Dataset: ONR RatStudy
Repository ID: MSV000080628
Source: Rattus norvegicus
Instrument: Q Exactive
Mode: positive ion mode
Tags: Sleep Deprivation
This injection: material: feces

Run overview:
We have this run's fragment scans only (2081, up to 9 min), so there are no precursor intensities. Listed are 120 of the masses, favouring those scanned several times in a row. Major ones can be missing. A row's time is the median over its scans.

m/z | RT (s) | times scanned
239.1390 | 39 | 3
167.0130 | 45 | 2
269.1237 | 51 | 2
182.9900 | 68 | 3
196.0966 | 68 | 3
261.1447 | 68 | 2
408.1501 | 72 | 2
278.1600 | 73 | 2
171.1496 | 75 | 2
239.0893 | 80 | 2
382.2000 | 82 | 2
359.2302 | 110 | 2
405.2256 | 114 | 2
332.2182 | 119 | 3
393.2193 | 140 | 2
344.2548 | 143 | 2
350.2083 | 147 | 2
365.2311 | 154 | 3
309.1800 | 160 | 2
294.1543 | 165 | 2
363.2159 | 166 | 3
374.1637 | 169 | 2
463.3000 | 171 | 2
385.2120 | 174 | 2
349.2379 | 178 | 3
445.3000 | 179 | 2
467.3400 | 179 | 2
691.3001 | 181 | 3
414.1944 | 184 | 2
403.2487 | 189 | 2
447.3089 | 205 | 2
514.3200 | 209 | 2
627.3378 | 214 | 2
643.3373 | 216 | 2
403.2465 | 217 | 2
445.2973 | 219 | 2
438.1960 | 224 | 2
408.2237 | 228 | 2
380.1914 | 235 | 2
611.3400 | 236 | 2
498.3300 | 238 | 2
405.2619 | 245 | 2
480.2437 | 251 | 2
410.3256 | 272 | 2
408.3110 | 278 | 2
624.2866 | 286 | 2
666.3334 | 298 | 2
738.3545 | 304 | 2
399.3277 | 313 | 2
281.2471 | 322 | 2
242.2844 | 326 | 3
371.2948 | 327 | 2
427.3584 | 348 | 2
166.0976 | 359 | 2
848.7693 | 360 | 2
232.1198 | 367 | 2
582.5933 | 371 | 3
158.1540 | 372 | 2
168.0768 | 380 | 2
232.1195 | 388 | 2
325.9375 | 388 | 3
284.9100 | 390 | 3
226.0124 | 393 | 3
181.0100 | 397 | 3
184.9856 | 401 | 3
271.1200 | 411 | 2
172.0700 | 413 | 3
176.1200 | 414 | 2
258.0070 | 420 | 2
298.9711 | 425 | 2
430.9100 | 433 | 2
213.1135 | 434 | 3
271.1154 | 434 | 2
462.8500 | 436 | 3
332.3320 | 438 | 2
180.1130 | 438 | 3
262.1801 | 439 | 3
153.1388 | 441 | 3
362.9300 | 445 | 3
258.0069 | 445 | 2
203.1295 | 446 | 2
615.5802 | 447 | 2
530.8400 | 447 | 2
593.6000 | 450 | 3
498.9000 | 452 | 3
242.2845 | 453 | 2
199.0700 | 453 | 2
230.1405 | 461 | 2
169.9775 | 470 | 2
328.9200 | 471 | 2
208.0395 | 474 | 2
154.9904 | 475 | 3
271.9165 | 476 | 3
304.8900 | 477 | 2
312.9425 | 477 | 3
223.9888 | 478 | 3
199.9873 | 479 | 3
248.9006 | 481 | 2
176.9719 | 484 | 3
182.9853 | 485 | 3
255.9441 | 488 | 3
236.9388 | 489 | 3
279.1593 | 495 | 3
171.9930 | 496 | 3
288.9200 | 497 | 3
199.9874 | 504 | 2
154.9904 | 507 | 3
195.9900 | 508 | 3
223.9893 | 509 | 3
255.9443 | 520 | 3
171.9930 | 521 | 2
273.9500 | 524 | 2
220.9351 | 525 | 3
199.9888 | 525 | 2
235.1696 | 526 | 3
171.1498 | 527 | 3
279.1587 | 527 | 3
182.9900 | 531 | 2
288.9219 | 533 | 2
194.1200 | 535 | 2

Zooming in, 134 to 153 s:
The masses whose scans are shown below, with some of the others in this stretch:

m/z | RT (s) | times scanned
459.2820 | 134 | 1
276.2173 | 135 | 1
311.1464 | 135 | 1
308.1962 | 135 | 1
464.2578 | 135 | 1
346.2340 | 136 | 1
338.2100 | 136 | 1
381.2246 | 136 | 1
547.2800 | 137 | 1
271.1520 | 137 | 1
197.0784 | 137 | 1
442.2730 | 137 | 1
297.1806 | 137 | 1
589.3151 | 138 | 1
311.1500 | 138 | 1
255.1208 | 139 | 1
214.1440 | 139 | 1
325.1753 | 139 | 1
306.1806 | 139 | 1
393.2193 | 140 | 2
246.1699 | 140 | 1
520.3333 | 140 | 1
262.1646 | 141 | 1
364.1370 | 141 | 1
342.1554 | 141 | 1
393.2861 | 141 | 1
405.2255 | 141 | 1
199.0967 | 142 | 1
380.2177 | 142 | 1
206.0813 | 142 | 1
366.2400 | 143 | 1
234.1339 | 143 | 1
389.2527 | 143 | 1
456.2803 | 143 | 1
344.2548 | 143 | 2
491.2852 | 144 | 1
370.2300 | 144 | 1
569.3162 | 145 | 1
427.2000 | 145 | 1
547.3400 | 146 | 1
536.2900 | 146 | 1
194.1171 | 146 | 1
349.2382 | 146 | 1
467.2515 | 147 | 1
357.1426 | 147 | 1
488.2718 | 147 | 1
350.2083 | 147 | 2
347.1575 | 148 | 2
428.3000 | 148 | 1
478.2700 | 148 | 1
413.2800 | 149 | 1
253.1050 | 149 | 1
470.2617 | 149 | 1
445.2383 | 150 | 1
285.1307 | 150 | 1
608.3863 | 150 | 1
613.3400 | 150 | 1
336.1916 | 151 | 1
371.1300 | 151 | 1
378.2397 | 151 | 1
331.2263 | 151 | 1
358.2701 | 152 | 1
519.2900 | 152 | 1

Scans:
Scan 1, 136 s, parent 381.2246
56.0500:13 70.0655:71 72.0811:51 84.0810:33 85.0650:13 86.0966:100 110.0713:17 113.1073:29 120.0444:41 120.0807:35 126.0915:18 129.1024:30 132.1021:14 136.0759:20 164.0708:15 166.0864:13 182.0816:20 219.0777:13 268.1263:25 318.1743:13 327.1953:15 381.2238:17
Small ions: 120.0807 C8H10N+, 113.1073 C6H13N2+, 86.0966 C5H12N+, 84.0810 C5H10N+, 72.0811 C4H10N+, 70.0655 C4H8N+, 56.0500 C3H6N+. Possible markers: 120.0807 (phenylalanine immonium), 86.0966 (leucine or isoleucine immonium), 84.0810 (lysine or pipecolate immonium).

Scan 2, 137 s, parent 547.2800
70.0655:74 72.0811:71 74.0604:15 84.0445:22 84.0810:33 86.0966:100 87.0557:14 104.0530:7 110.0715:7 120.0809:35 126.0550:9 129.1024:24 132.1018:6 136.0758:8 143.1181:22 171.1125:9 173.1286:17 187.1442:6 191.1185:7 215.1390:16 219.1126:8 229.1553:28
Small ions: 120.0809 C8H10N+, 87.0557 C3H7N2O+, 86.0966 C5H12N+, 84.0810 C5H10N+, 84.0445 C4H6NO+, 74.0604 C3H8NO+, 72.0811 C4H10N+, 70.0655 C4H8N+. Possible markers: 120.0809 (phenylalanine immonium), 86.0966 (leucine or isoleucine immonium), 84.0810 (lysine or pipecolate immonium).

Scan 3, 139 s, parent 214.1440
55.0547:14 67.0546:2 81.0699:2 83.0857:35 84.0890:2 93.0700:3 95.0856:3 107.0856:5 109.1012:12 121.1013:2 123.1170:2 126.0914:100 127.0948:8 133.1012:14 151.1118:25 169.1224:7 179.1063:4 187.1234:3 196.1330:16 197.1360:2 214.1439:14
The ion is C11H20NO3+.
Assigned peaks: m/z 55.0547 C4H7+; m/z 83.0857 C6H11+; m/z 107.0856 C8H11+; m/z 109.1012 C8H13+; m/z 126.0914 C7H12NO+; m/z 133.1012 C10H13+; m/z 151.1118 C10H15O+; m/z 169.1224 C10H17O2+; m/z 196.1330 C11H18NO2+; m/z 214.1439 C11H20NO3+ (precursor)

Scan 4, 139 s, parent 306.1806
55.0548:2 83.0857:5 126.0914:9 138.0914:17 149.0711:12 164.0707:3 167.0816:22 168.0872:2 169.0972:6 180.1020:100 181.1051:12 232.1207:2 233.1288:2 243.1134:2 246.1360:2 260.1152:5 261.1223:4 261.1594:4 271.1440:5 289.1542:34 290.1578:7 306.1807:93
The ion is C16H24N3O3+.
Assigned peaks: m/z 83.0857 C6H11+; m/z 126.0914 C7H12NO+; m/z 138.0914 C8H12NO+; m/z 149.0711 C8H9N2O+; m/z 167.0816 C8H11N2O2+; m/z 169.0972 C8H13N2O2+; m/z 180.1020 C10H14NO2+; m/z 261.1223 C14H17N2O3+; m/z 271.1440 C16H19N2O2+; m/z 289.1542 C16H21N2O3+; m/z 306.1807 C16H24N3O3+ (precursor)

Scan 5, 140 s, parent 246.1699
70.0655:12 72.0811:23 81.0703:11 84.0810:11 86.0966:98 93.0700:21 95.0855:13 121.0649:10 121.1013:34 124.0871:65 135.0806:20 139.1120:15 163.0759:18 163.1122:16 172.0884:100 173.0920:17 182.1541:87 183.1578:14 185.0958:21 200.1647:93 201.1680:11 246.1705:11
The ion is C12H24NO4+. Likely class: Carboxylic acids and derivatives.
Assigned peaks: m/z 70.0655 C4H8N+; m/z 72.0811 C4H10N+; m/z 81.0703 C6H9+; m/z 84.0810 C5H10N+; m/z 86.0966 C5H12N+; m/z 93.0700 C7H9+; m/z 95.0855 C7H11+; m/z 121.0649 C8H9O+; m/z 121.1013 C9H13+; m/z 135.0806 C9H11O+; m/z 139.1120 C9H15O+; m/z 163.1122 C11H15O+; m/z 182.1541 C11H20NO+; m/z 200.1647 C11H22NO2+; m/z 246.1705 C12H24NO4+ (precursor)

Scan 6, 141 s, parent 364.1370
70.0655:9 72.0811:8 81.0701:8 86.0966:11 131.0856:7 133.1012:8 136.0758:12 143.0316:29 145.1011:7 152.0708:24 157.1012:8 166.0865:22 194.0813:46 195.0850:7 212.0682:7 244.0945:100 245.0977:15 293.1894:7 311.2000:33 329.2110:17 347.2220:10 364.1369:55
Ion formula probably C16H23NNaO7+.
Assigned peaks: m/z 70.0655 C4H8N+; m/z 72.0811 C4H10N+; m/z 81.0701 C6H9+; m/z 86.0966 C5H12N+; m/z 131.0856 C10H11+; m/z 133.1012 C10H13+; m/z 136.0758 C8H10NO+; m/z 143.0316 C4H8NaO4+; m/z 145.1011 C11H13+; m/z 152.0708 C8H10NO2+; m/z 157.1012 C12H13+; m/z 166.0865 C9H12NO2+; m/z 194.0813 C10H12NO3+; m/z 212.0682 C11H11NNaO2+; m/z 244.0945 C12H15NNaO3+; m/z 364.1369 C16H23NNaO7+ (precursor)

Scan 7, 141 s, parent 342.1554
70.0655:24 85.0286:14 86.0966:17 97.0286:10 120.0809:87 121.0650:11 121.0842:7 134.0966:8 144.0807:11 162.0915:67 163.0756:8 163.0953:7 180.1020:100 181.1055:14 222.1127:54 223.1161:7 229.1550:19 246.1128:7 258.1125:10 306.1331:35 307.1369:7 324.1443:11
C16H24NO7+ fits the precursor's mass; [M+H]+ of C16H23NO7. Structure not assigned.
Assigned peaks: m/z 70.0655 C4H8N+; m/z 85.0286 C4H5O2+; m/z 86.0966 C5H12N+; m/z 97.0286 C5H5O2+; m/z 120.0809 C8H10N+; m/z 121.0650 C8H9O+; m/z 134.0966 C9H12N+; m/z 144.0807 C10H10N+; m/z 162.0915 C10H12NO+; m/z 163.0756 C10H11O2+; m/z 180.1020 C10H14NO2+; m/z 222.1127 C12H16NO3+; m/z 246.1128 C14H16NO3+; m/z 258.1125 C15H16NO3+; m/z 306.1331 C16H20NO5+; m/z 324.1443 C16H22NO6+

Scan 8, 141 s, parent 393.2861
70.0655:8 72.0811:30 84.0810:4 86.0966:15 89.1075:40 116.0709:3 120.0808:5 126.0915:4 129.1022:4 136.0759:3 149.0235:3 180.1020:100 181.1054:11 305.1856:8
Small ions: 89.1075 C4H13N2+, 86.0966 C5H12N+, 72.0811 C4H10N+, 70.0655 C4H8N+. Possible markers: 86.0966 (leucine or isoleucine immonium). Candidate ion formulas, none certain: C21H37N4O3+ 0.24.

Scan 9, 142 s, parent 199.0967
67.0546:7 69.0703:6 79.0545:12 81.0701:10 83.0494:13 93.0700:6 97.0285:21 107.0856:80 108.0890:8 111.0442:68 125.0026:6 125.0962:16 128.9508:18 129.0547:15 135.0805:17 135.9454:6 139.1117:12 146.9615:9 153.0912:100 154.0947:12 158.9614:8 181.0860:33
The ion is C10H15O4+.
Assigned peaks: m/z 67.0546 C5H7+; m/z 69.0703 C5H9+; m/z 79.0545 C6H7+; m/z 81.0701 C6H9+; m/z 83.0494 C5H7O+; m/z 93.0700 C7H9+; m/z 97.0285 C5H5O2+; m/z 107.0856 C8H11+; m/z 111.0442 C6H7O2+; m/z 125.0962 C8H13O+; m/z 129.0547 C6H9O3+; m/z 135.0805 C9H11O+; m/z 153.0912 C9H13O2+; m/z 181.0860 C10H13O3+

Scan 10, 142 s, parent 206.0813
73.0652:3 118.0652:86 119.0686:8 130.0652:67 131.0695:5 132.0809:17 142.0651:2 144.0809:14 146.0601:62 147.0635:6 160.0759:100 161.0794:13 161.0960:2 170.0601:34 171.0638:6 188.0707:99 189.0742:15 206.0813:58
Neutral formula C11H11NO3 ([M+H]+); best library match Indolelactic acid, SMILES O=C(O)C(O)Cc1c[nH]c2ccccc12. Belongs to Organoheterocyclic compounds > Indoles and derivatives.
Assigned peaks: m/z 118.0652 C8H8N+ (*c1c[nH]c2ccccc12); m/z 130.0652 C9H8N+ indolylmethyl (quinolinium); m/z 132.0809 C9H10N+ (*Cc1c[nH]c2ccccc12); m/z 142.0651 C10H8N+; m/z 144.0809 C10H10N+; m/z 146.0601 C9H8NO+; m/z 160.0759 C10H10NO+; m/z 170.0601 C11H8NO+; m/z 188.0707 C11H10NO2+; m/z 206.0813 C11H12NO3+ (precursor)

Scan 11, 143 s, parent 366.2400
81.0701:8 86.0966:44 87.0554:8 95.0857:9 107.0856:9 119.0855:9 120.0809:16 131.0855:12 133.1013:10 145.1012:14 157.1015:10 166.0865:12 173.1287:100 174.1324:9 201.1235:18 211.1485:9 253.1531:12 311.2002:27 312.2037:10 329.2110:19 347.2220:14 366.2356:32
Small ions: 157.1015 C12H13+, 145.1012 C11H13+, 133.1013 C10H13+, 131.0855 C10H11+, 120.0809 C8H10N+, 119.0855 C9H11+, 107.0856 C8H11+, 95.0857 C7H11+, 87.0554 C3H7N2O+, 86.0966 C5H12N+, 81.0701 C6H9+. Possible markers: 120.0809 (phenylalanine immonium), 86.0966 (leucine or isoleucine immonium).

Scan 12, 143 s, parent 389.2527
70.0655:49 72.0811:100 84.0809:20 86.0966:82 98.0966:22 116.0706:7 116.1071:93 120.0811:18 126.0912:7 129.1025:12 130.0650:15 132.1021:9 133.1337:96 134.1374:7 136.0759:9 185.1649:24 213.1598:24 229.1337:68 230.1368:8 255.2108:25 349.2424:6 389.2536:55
Small ions: 133.1337 C6H17N2O+, 130.0650 C9H8N+, 120.0811 C8H10N+, 116.0706 C5H10NO2+, 98.0966 C6H12N+, 86.0966 C5H12N+, 84.0809 C5H10N+, 72.0811 C4H10N+, 70.0655 C4H8N+. Possible markers: 120.0811 (phenylalanine immonium), 86.0966 (leucine or isoleucine immonium), 84.0809 (lysine or pipecolate immonium).

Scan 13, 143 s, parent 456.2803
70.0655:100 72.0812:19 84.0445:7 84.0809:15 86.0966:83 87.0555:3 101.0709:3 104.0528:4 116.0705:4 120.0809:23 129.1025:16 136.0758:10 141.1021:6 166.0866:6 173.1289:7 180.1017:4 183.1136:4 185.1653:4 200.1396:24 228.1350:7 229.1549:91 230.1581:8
The ion is C21H38N5O6+.
Assigned peaks: m/z 70.0655 C4H8N+; m/z 72.0812 C4H10N+; m/z 84.0445 C4H6NO+; m/z 84.0809 C5H10N+; m/z 86.0966 C5H12N+; m/z 116.0705 C5H10NO2+; m/z 120.0809 C8H10N+; m/z 129.1025 C6H13N2O+; m/z 136.0758 C8H10NO+; m/z 141.1021 C7H13N2O+; m/z 166.0866 C9H12NO2+; m/z 173.1289 C8H17N2O2+; m/z 200.1396 C9H18N3O2+; m/z 228.1350 C10H18N3O3+; m/z 229.1549 C11H21N2O3+

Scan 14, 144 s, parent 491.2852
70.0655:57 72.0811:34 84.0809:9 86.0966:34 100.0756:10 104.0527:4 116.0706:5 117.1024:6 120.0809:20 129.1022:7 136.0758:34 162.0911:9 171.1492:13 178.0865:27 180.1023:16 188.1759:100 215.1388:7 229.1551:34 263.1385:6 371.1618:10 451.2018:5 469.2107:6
Ion formula probably C25H39N4O6+. A better scan would help confirm this.
Assigned peaks: m/z 70.0655 C4H8N+; m/z 72.0811 C4H10N+; m/z 84.0809 C5H10N+; m/z 86.0966 C5H12N+; m/z 100.0756 C5H10NO+; m/z 116.0706 C5H10NO2+; m/z 117.1024 C5H13N2O+; m/z 120.0809 C8H10N+; m/z 129.1022 C6H13N2O+; m/z 136.0758 C8H10NO+; m/z 162.0911 C10H12NO+; m/z 171.1492 C9H19N2O+; m/z 178.0865 C10H12NO2+; m/z 180.1023 C10H14NO2+; m/z 188.1759 C9H22N3O+; m/z 215.1388 C10H19N2O3+; m/z 229.1551 C11H21N2O3+; m/z 263.1385 C14H19N2O3+

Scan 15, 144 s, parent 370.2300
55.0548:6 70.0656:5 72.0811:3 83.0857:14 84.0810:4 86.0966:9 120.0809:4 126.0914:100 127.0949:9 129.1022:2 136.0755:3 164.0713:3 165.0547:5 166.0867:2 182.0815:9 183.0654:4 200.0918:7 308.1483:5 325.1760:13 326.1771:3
Small ions: 86.0966 C5H12N+, 83.0857 C6H11+, 55.0548 C4H7+.

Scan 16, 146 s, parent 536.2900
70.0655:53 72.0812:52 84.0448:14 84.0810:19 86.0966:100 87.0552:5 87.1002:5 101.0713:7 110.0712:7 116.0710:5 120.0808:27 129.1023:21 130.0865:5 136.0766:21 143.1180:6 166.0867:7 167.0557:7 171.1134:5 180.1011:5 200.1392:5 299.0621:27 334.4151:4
Small ions: 136.0766 C8H10NO+, 120.0808 C8H10N+, 101.0713 C4H9N2O+, 87.0552 C3H7N2O+, 86.0966 C5H12N+, 84.0810 C5H10N+, 84.0448 C4H6NO+, 72.0812 C4H10N+, 70.0655 C4H8N+. Possible markers: 136.0766 (tyrosine immonium), 120.0808 (phenylalanine immonium), 86.0966 (leucine or isoleucine immonium).

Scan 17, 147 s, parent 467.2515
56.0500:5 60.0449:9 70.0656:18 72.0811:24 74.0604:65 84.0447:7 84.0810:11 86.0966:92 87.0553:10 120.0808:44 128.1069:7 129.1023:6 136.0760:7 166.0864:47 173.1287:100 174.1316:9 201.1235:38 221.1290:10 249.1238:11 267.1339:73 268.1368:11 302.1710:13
C22H35N4O7+; most likely C22H34N4O7 as [M+H]+. No structure assigned. Likely class: Polypeptides.
Assigned peaks: m/z 56.0500 C3H6N+; m/z 60.0449 C2H6NO+; m/z 70.0656 C4H8N+; m/z 72.0811 C4H10N+; m/z 74.0604 C3H8NO+; m/z 84.0447 C4H6NO+; m/z 84.0810 C5H10N+; m/z 86.0966 C5H12N+; m/z 87.0553 C3H7N2O+; m/z 120.0808 C8H10N+; m/z 128.1069 C7H14NO+; m/z 129.1023 C6H13N2O+; m/z 136.0760 C8H10NO+; m/z 166.0864 C9H12NO2+; m/z 173.1287 C8H17N2O2+; m/z 201.1235 C9H17N2O3+; m/z 221.1290 C12H17N2O2+; m/z 249.1238 C13H17N2O3+; m/z 267.1339 C13H19N2O4+; m/z 302.1710 C13H24N3O5+

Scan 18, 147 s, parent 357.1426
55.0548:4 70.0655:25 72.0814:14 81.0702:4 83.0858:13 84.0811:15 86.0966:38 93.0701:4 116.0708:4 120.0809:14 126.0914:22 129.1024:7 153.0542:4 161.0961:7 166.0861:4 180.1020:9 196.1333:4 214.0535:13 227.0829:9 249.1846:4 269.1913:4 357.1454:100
Small ions: 120.0809 C8H10N+, 116.0708 C5H10NO2+, 93.0701 C7H9+, 86.0966 C5H12N+, 84.0811 C5H10N+, 83.0858 C6H11+, 81.0702 C6H9+, 72.0814 C4H10N+, 70.0655 C4H8N+, 55.0548 C4H7+. Possible markers: 120.0809 (phenylalanine immonium), 86.0966 (leucine or isoleucine immonium), 84.0811 (lysine or pipecolate immonium). Candidate ion formulas, none certain: C19H21N2O5+ 0.14.

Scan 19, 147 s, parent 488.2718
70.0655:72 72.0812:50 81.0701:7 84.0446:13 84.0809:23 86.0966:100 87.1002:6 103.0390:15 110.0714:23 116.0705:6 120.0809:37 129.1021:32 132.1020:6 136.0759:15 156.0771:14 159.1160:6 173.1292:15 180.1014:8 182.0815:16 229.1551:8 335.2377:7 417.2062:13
Ion formula probably C21H38N5O8+. A better scan would help confirm this.
Assigned peaks: m/z 70.0655 C4H8N+; m/z 72.0812 C4H10N+; m/z 81.0701 C6H9+; m/z 84.0446 C4H6NO+; m/z 84.0809 C5H10N+; m/z 86.0966 C5H12N+; m/z 103.0390 C4H7O3+; m/z 110.0714 C5H8N3+; m/z 116.0705 C5H10NO2+; m/z 120.0809 C8H10N+; m/z 129.1021 C6H13N2O+; m/z 132.1020 C6H14NO2+; m/z 136.0759 C8H10NO+; m/z 156.0771 C6H10N3O2+; m/z 159.1160 C12H15+; m/z 173.1292 C8H17N2O2+; m/z 180.1014 C10H14NO2+; m/z 182.0815 C9H12NO3+; m/z 229.1551 C11H21N2O3+

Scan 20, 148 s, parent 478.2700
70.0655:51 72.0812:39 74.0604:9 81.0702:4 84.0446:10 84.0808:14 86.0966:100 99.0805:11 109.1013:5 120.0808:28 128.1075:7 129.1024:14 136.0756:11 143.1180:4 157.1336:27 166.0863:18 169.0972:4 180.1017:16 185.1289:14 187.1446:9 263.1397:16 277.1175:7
Small ions: 128.1075 C7H14NO+, 120.0808 C8H10N+, 86.0966 C5H12N+, 84.0808 C5H10N+, 84.0446 C4H6NO+, 74.0604 C3H8NO+, 72.0812 C4H10N+, 70.0655 C4H8N+. Possible markers: 120.0808 (phenylalanine immonium), 86.0966 (leucine or isoleucine immonium), 70.0655 (proline immonium). Candidate ion formulas, none certain: C28H36N3O4+ 0.11.

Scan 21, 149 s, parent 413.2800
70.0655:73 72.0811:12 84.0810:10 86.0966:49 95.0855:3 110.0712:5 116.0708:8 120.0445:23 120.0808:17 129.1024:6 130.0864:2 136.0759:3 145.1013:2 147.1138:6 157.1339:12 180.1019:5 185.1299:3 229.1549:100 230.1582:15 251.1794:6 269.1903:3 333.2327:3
Small ions: 157.1339 C8H17N2O+, 120.0808 C8H10N+, 116.0708 C5H10NO2+, 86.0966 C5H12N+, 84.0810 C5H10N+, 72.0811 C4H10N+, 70.0655 C4H8N+. Possible markers: 120.0808 (phenylalanine immonium), 86.0966 (leucine or isoleucine immonium), 70.0655 (proline immonium). Candidate ion formulas, none certain: C25H37N2O3+ 0.37.

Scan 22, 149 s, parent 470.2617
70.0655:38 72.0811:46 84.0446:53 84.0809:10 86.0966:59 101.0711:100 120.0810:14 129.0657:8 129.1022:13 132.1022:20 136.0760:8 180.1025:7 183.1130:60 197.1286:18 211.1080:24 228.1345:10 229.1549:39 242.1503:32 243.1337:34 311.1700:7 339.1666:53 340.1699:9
C21H36N5O7+; most likely C21H35N5O7 as [M+H]+. No structure assigned.
Assigned peaks: m/z 70.0655 C4H8N+; m/z 72.0811 C4H10N+; m/z 84.0446 C4H6NO+; m/z 84.0809 C5H10N+; m/z 86.0966 C5H12N+; m/z 101.0711 C4H9N2O+; m/z 120.0810 C8H10N+; m/z 129.0657 C5H9N2O2+; m/z 129.1022 C6H13N2O+; m/z 132.1022 C6H14NO2+; m/z 136.0760 C8H10NO+; m/z 180.1025 C10H14NO2+; m/z 183.1130 C9H15N2O2+; m/z 197.1286 C10H17N2O2+; m/z 211.1080 C10H15N2O3+; m/z 228.1345 C10H18N3O3+; m/z 229.1549 C11H21N2O3+; m/z 242.1503 C11H20N3O3+; m/z 243.1337 C11H19N2O4+; m/z 311.1700 C14H23N4O4+; m/z 339.1666 C15H23N4O5+

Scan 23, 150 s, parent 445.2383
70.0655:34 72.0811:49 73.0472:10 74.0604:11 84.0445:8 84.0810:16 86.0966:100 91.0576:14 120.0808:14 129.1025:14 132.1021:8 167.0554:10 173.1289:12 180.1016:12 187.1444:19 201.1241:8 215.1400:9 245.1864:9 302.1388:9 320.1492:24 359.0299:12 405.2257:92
Small ions: 120.0808 C8H10N+, 86.0966 C5H12N+, 84.0810 C5H10N+, 84.0445 C4H6NO+, 74.0604 C3H8NO+, 72.0811 C4H10N+, 70.0655 C4H8N+. Possible markers: 86.0966 (leucine or isoleucine immonium), 84.0810 (lysine or pipecolate immonium), 70.0655 (proline immonium).

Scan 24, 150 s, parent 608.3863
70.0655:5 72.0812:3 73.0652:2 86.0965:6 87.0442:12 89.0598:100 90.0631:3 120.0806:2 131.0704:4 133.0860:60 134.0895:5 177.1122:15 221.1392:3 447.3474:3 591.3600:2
The ion is C26H58NO14+.
Assigned peaks: m/z 87.0442 C4H7O2+; m/z 89.0598 C4H9O2+; m/z 131.0704 C6H11O3+; m/z 133.0860 C6H13O3+; m/z 177.1122 C8H17O4+

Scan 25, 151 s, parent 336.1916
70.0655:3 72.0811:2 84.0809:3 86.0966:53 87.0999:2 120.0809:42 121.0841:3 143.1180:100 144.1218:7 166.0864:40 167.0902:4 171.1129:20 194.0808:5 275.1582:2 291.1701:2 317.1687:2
C17H26N3O4+; most likely C17H25N3O4 as [M+H]+. No structure assigned.
Assigned peaks: m/z 86.0966 C5H12N+; m/z 120.0809 C8H10N+; m/z 143.1180 C7H15N2O+; m/z 166.0864 C9H12NO2+; m/z 171.1129 C8H15N2O2+; m/z 194.0808 C10H12NO3+
Structure candidates for C17H25N3O4 [M+H]+, most likely first: Gly-Leu-Phe, CC(C)CC(NC(=O)CN)C(=O)NC(Cc1ccccc1)C(=O)O: 20%; Leu-Gly-Phe, CC(C)CC(N)C(=O)NCC(=O)NC(Cc1ccccc1)C(=O)O: 5%; Val-Ala-Phe, CC(NC(=O)C(N)C(C)C)C(=O)NC(Cc1ccccc1)C(=O)O: 4%; none of these: 71%

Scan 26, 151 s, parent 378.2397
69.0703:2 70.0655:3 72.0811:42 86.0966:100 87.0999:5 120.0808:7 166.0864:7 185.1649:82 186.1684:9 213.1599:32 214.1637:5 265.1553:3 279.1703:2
C20H32N3O4+; most likely C20H31N3O4 as [M+H]+. No structure assigned.
Assigned peaks: m/z 72.0811 C4H10N+; m/z 86.0966 C5H12N+; m/z 120.0808 C8H10N+; m/z 166.0864 C9H12NO2+; m/z 185.1649 C10H21N2O+; m/z 213.1599 C11H21N2O2+
Structure candidates for C20H31N3O4 [M+H]+, most likely first: Ile-Val-Phe, CCC(C)C(N)C(=O)NC(C(=O)NC(Cc1ccccc1)C(=O)O)C(C)C: 44%; Leu-Val-Phe, CC(C)CC(N)C(=O)NC(C(=O)NC(Cc1ccccc1)C(=O)O)C(C)C: 4%; Val-Ile-Phe, CCC(C)C(NC(=O)C(N)C(C)C)C(=O)NC(Cc1ccccc1)C(=O)O: 3%; none of these: 49%

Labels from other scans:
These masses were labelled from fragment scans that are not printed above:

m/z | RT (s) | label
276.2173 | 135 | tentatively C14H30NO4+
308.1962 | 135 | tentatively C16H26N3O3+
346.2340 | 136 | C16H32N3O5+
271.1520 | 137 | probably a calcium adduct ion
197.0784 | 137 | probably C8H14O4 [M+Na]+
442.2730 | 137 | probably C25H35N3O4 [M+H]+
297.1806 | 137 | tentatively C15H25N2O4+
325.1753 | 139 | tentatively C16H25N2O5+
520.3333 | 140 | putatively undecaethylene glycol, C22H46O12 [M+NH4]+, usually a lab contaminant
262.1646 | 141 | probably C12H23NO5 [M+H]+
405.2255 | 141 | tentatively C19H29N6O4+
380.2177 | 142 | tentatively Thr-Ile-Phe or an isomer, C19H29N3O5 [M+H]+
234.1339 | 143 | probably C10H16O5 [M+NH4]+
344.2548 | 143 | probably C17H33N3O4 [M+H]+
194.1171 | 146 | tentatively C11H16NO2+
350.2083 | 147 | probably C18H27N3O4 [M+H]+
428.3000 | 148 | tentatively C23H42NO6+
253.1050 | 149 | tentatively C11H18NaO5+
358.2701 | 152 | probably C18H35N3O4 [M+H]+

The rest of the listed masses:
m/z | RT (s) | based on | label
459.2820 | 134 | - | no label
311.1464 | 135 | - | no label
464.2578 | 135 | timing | probably [M+Na]+ of the molecule that gives 442.2730 (C25H35N3O4)
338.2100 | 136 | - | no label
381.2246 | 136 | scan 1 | no label
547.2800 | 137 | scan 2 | no label
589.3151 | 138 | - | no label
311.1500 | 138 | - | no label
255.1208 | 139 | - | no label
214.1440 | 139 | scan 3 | C11H20NO3+
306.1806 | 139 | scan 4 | C16H24N3O3+
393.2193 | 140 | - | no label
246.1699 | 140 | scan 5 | C12H24NO4+
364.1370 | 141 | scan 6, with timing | probably [M+Na]+ of the molecule that gives 342.1554 (C16H23NO7)
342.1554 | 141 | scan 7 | probably C16H23NO7 [M+H]+
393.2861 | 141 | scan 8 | no label
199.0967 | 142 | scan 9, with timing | probably [M+H-H2O]+ of the molecule that gives 234.1339 (C10H16O5)
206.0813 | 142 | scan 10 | putatively Indolelactic acid, C11H11NO3 [M+H]+
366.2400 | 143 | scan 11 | no label
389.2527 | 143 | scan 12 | no label
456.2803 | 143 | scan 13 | C21H38N5O6+
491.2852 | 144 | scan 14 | tentatively C25H39N4O6+
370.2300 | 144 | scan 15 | no label
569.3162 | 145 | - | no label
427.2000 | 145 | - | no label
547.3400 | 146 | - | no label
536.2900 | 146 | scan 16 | no label
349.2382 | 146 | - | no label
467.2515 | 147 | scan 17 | probably C22H34N4O7 [M+H]+
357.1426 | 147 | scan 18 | no label
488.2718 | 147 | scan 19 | tentatively C21H38N5O8+
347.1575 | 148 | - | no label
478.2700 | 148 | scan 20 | no label
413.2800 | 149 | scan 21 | no label
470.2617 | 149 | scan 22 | probably C21H35N5O7 [M+H]+
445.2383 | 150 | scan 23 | no label
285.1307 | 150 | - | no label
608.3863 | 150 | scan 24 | C26H58NO14+
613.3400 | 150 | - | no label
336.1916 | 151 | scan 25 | probably C17H25N3O4 [M+H]+
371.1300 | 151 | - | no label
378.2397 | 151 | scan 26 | probably C20H31N3O4 [M+H]+
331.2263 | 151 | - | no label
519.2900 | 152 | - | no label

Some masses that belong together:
- At 137 s, 2 masses probably come from one molecule, C25H35N3O4: 442.2730 [M+H]+ and 464.2578 [M+Na]+.
- At 141 s, 2 masses probably come from one molecule, C16H23NO7: 342.1554 [M+H]+ and 364.1370 [M+Na]+.
- At 143 s, 2 masses probably come from one molecule, C10H16O5: 234.1339 [M+NH4]+ and 199.0967 [M+H-H2O]+.